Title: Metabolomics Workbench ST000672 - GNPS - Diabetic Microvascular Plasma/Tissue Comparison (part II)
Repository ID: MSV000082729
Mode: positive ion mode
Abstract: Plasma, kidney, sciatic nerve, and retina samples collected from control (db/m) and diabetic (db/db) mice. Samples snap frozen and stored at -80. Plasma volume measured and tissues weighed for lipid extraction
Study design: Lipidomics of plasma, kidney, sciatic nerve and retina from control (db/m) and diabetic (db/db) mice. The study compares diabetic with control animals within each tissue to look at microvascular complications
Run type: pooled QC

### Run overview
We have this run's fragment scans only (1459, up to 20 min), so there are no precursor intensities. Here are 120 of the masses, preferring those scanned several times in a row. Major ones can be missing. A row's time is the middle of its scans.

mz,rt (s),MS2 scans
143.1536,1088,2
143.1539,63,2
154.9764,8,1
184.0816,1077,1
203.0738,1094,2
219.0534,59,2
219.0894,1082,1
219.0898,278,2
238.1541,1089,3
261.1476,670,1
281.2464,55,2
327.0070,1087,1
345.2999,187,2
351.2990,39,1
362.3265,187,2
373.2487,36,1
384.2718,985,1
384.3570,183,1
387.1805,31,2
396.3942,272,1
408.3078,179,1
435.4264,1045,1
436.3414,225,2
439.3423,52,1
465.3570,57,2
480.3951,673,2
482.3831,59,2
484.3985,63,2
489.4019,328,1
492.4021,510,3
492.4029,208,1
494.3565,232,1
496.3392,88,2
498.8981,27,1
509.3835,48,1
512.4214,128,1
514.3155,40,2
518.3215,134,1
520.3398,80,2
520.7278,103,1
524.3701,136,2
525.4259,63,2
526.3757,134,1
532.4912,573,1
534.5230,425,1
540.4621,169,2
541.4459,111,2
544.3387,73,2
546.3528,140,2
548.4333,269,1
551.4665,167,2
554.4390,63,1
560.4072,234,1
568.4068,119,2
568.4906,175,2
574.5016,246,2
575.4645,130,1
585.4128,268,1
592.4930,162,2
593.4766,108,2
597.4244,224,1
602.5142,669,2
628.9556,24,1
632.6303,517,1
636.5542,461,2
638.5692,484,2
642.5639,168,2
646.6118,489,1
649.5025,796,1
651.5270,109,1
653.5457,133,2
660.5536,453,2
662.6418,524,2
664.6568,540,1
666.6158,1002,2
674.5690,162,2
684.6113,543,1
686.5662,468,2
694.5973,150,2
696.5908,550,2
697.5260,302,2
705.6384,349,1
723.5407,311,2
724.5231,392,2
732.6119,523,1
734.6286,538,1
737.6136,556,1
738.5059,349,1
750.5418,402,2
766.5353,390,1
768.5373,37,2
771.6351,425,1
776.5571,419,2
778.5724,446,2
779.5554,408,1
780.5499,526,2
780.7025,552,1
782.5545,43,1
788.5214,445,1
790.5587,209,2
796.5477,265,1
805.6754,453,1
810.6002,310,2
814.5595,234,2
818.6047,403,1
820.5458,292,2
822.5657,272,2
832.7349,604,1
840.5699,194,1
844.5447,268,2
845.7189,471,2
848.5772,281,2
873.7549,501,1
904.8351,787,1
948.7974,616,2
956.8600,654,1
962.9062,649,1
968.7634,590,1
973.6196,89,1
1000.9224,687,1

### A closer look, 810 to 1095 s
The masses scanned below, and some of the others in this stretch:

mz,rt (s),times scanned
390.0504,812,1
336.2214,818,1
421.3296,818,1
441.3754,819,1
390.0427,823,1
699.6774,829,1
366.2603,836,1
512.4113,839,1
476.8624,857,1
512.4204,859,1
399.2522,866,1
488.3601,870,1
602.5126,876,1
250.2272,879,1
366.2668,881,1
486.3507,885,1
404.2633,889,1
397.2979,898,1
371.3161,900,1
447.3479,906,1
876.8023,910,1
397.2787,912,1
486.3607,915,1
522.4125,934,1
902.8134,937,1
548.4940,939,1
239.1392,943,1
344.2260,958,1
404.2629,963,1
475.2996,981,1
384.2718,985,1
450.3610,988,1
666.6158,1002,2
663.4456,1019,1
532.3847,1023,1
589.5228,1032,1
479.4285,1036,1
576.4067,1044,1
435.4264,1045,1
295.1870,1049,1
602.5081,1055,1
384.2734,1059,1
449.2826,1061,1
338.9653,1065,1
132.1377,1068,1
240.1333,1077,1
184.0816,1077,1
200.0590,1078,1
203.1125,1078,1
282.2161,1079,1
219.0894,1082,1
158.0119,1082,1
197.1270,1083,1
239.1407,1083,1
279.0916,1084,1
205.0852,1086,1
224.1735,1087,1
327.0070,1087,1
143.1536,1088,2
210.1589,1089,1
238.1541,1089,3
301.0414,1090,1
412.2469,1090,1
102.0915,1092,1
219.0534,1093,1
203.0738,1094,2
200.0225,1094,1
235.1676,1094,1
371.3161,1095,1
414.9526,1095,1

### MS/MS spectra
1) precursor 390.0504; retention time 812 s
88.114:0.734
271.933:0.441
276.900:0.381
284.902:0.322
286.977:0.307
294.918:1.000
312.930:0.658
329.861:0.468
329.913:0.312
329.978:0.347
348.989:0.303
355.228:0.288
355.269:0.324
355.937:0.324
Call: Likely inorganic or metal-containing ion.

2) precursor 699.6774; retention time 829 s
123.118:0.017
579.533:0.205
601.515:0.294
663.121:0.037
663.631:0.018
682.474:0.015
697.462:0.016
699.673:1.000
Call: Likely inorganic or metal-containing ion.

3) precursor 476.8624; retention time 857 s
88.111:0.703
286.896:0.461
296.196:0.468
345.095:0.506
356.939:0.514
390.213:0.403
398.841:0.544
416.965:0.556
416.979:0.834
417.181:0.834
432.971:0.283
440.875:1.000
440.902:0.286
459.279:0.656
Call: Low-mass fragments fit 88.111 C5H14N+.

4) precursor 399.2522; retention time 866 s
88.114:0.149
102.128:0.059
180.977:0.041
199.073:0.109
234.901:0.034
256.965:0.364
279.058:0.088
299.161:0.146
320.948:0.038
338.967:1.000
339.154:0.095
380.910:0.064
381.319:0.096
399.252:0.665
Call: Best ion formula, uncertain: C18H40O7P+.

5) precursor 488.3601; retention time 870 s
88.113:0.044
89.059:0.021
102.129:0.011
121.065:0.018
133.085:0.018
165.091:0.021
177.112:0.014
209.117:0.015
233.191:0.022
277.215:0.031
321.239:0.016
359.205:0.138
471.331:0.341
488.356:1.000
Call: Tentatively CC(C)(C)CC(C)(C)c1ccc(OCCOCCOCCOCCOCCOCCO)cc1 or a related isomer (C26H46O7, [M+NH4]+). Likely class: Benzene and substituted derivatives.
Possible structures for C26H46O7 [M+NH4]+ (probability): 0.48 CC(C)(C)CC(C)(C)c1ccc(OCCOCCOCCOCCOCCOCCO)cc1 | 0.52 other
Peak assignments: 488.356: C26H50NO7+ (precursor) | 471.331: C26H47O7+ | 359.205: C18H31O7+ | 233.191: C16H25O+ | 209.117: C12H17O3+ | 165.091: C10H13O2+ | 121.065: C8H9O+

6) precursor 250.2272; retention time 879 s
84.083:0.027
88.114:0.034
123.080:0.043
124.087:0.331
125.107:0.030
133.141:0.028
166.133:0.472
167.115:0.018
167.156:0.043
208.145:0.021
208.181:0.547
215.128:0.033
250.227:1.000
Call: Ion C15H28N3+, likely [M+H]+ of C15H27N3; structure open.
Peak assignments: 250.227: C15H28N3+ (precursor) | 208.181: C12H22N3+ | 166.133: C9H16N3+ | 125.107: C7H13N2+ | 124.087: C6H10N3+

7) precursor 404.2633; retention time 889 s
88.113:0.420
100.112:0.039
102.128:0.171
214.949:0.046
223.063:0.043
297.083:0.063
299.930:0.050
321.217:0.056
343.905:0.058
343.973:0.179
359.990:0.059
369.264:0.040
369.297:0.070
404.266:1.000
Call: Low-mass fragments fit 102.128 C6H16N+, 100.112 C6H14N+, 88.113 C5H14N+.

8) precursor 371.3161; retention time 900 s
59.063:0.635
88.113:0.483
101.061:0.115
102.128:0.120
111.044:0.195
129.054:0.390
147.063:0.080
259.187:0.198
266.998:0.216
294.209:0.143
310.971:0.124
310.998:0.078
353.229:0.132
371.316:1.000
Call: Low-mass fragments fit 102.128 C6H16N+, 88.113 C5H14N+.

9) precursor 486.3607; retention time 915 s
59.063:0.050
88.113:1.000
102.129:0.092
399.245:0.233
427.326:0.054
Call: Low-mass fragments fit 102.129 C6H16N+, 88.113 C5H14N+. Tentative formulas, best first: C27H52NO4S+ 0.49.

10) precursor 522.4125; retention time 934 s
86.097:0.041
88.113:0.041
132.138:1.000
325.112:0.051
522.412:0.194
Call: Low-mass fragments fit 132.138 C7H18NO+. Tentative formulas, best first: C31H56NO5+ 0.49.

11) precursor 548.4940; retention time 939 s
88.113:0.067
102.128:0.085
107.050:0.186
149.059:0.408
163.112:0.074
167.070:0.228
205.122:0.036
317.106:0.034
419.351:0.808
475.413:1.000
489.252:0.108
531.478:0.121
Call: Low-mass fragments fit 163.112 C11H15O+, 107.050 C7H7O+, 102.128 C6H16N+, 88.113 C5H14N+.

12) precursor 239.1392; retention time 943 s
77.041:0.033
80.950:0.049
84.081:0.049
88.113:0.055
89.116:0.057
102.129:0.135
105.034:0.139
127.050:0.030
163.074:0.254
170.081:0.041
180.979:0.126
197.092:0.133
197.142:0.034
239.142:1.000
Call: Mass differences fit C3H6 to 197.092. Low-mass fragments fit 127.050 C5H7N2O2+, 102.129 C6H16N+, 88.113 C5H14N+, 84.081 C5H10N+. Often a marker: 84.081 (lysine or pipecolate immonium); isomers are possible.

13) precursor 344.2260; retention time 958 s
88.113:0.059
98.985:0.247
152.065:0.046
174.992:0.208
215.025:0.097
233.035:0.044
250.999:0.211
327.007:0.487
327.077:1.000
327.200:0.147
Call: Best ion formula, uncertain: C14H34NO8+. The call may need more than this one scan. Some main peaks are unassigned, so the spectrum may be mixed.

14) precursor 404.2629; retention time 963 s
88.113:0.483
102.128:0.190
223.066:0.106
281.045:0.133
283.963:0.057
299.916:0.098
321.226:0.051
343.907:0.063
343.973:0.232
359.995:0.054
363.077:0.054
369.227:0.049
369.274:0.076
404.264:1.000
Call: Mass differences fit H2O + NH3 to 369.227. Low-mass fragments fit 102.128 C6H16N+.

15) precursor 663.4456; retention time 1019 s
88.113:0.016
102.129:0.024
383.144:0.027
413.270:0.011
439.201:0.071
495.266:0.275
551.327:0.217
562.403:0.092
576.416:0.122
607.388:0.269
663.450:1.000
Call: Mass differences fit C4H8 to 607.388. Low-mass fragments fit 88.113 C5H14N+.

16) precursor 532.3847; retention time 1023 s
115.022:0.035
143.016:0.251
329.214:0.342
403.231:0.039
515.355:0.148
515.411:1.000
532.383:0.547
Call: Best ion formula, uncertain: C28H54NO8+.

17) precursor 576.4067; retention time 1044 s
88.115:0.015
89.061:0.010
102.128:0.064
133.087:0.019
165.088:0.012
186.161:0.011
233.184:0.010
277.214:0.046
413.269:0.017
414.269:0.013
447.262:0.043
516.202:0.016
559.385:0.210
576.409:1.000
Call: Ion formula C30H58NO9+; adduct and structure open.
Peak assignments: 576.409: C30H58NO9+ (precursor) | 559.385: C30H55O9+ | 447.262: C22H39O9+ | 414.269: C18H40NO9+ | 133.087: C6H13O3+

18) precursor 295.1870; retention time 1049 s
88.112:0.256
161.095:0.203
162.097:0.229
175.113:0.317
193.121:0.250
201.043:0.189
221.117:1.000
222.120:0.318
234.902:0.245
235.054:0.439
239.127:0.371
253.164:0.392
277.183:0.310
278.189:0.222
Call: Low-mass fragments fit 88.112 C5H14N+.

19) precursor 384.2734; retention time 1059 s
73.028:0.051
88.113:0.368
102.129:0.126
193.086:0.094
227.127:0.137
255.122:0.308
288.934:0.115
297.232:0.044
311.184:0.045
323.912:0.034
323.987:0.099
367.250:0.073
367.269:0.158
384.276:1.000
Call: Mass differences fit NH3 to 367.250. Low-mass fragments fit 73.028 C3H5O2+.

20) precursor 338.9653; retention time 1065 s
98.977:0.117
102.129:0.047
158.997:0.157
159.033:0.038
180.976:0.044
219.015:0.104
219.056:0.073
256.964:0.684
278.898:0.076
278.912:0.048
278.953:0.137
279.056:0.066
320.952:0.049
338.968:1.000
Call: Likely inorganic or metal-containing ion.

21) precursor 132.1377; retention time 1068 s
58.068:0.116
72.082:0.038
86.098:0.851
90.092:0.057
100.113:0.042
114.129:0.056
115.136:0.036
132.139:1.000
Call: Ion formula C7H18NO+; adduct and structure open. A better scan would help confirm this.

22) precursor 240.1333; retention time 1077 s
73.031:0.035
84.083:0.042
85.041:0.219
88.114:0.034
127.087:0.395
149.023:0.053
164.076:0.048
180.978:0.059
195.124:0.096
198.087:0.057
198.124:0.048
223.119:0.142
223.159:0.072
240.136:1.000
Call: Mass differences fit C2H2O to 198.124, C3H6 to 198.087. Low-mass fragments fit 127.087 C6H11N2O+.

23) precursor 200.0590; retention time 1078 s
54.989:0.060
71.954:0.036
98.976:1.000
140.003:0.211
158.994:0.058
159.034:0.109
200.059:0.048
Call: Probably not a sample metabolite as such: calcium adduct ion, CaC7H14NO3+.

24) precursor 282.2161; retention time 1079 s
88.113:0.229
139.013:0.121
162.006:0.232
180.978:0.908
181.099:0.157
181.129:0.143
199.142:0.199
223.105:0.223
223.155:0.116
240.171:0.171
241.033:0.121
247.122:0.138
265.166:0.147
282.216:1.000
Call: Mass differences fit C3H6 to 240.171.

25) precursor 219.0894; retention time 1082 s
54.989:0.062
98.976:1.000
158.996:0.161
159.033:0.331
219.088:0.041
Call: Likely metal adduct ion.

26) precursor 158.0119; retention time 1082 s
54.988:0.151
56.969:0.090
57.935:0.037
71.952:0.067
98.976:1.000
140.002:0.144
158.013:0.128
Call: Likely inorganic or metal-containing ion.

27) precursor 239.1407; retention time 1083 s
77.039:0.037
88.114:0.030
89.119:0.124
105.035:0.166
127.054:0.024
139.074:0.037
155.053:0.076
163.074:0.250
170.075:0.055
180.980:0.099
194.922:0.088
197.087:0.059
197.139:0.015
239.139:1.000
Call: Low-mass fragments fit 77.039 C6H5+.

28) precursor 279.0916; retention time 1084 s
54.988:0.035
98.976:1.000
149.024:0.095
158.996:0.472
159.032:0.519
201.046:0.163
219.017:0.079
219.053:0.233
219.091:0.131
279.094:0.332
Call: Likely metal adduct ion.

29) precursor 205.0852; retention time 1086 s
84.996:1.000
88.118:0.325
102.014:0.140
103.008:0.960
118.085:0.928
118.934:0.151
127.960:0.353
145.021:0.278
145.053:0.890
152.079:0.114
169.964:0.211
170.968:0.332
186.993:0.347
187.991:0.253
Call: Best ion formula, uncertain: C12H13O3+. The call may need more than this one scan. Some main peaks are unassigned, so the spectrum may be mixed.

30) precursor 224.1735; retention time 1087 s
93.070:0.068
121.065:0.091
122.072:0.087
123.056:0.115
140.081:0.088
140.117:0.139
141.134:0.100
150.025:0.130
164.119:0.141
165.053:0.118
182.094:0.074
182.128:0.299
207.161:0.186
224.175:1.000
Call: Mass differences fit C3H6 to 182.128. Low-mass fragments fit 140.081 C6H10N3O+.

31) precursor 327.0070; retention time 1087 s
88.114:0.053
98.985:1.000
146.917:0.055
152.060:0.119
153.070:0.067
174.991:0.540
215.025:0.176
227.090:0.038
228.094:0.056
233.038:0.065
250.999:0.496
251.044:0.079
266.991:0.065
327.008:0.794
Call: Ion C9H19Cl3O4P+, likely [M+H]+ of C9H18Cl3O4P; structure open.

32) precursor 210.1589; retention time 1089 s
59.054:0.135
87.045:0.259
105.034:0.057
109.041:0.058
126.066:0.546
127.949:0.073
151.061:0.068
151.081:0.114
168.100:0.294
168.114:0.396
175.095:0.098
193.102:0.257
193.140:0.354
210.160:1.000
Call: Best ion formula, uncertain: C11H20N3O+. A better scan would help confirm this.

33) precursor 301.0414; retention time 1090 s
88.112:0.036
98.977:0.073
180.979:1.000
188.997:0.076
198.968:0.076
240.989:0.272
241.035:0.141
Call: Likely inorganic or metal-containing ion.

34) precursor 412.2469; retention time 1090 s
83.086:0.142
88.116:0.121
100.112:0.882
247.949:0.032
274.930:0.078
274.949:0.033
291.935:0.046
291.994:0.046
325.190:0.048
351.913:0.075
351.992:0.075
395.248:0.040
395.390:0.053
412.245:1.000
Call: Low-mass fragments fit 100.112 C6H14N+, 83.086 C6H11+. Tentative formulas, best first: C25H34NO4+ 0.27.

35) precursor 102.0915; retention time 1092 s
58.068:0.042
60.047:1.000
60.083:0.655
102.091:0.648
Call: Best ion formula, uncertain: C5H12NO+.

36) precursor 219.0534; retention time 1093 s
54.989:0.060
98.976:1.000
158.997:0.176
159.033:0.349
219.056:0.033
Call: Likely metal adduct ion.

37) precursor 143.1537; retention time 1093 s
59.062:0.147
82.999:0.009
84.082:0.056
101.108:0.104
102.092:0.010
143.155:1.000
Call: Ion C8H19N2+, likely [M+H]+ of C8H18N2; structure open.

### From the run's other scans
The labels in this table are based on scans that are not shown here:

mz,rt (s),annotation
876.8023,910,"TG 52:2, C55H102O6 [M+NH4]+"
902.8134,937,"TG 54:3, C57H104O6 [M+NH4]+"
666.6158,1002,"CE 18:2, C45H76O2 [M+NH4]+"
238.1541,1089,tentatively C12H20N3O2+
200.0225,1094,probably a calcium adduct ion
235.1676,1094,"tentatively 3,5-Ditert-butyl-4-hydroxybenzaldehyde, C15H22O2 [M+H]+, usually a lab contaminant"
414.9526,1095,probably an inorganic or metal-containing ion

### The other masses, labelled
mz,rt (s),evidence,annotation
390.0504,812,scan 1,probably an inorganic or metal-containing ion
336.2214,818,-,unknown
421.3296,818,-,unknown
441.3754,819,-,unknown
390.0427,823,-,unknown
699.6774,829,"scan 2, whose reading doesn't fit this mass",unknown
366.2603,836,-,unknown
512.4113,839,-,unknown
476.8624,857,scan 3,unknown
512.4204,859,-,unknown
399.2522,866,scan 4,tentatively C18H40O7P+
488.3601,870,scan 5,"tentatively CC(C)(C)CC(C)(C)c1ccc(OCCOCCOCCOCCOCCOCCO)cc1 or an isomer, C26H46O7 [M+NH4]+, usually a lab contaminant"
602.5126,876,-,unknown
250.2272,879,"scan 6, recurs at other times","probably C15H27N3 [M+H]+ (perhaps background, or a peak's tail)"
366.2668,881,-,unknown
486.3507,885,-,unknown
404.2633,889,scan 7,unknown
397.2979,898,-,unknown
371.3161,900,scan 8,unknown
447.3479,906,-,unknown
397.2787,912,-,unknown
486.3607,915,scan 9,unknown
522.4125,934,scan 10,unknown
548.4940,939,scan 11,unknown
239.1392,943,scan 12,unknown
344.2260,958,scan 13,tentatively C14H34NO8+ (the spectrum may be mixed)
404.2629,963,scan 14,unknown
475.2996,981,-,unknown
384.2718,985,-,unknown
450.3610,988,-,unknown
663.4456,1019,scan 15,unknown
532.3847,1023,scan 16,tentatively C28H54NO8+
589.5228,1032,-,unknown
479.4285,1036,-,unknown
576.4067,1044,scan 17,C30H58NO9+
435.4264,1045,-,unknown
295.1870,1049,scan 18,unknown
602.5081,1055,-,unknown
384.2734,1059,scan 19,unknown
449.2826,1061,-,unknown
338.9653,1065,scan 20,probably an inorganic or metal-containing ion
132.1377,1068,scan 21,probably C7H18NO+
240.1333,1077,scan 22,unknown
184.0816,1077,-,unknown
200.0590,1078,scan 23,probably a calcium adduct ion
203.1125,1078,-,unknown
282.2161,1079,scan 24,unknown
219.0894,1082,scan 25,probably a metal adduct ion
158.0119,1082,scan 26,probably an inorganic or metal-containing ion
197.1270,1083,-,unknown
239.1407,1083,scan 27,unknown
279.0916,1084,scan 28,probably a metal adduct ion
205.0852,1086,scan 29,tentatively C12H13O3+ (the spectrum may be mixed)
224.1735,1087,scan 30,unknown
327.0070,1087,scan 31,probably C9H18Cl3O4P [M+H]+
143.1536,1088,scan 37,probably C8H18N2 [M+H]+
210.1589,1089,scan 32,tentatively C11H20N3O+
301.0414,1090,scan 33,probably an inorganic or metal-containing ion
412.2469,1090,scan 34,unknown
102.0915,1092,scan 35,tentatively C5H12NO+
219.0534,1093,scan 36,probably a metal adduct ion
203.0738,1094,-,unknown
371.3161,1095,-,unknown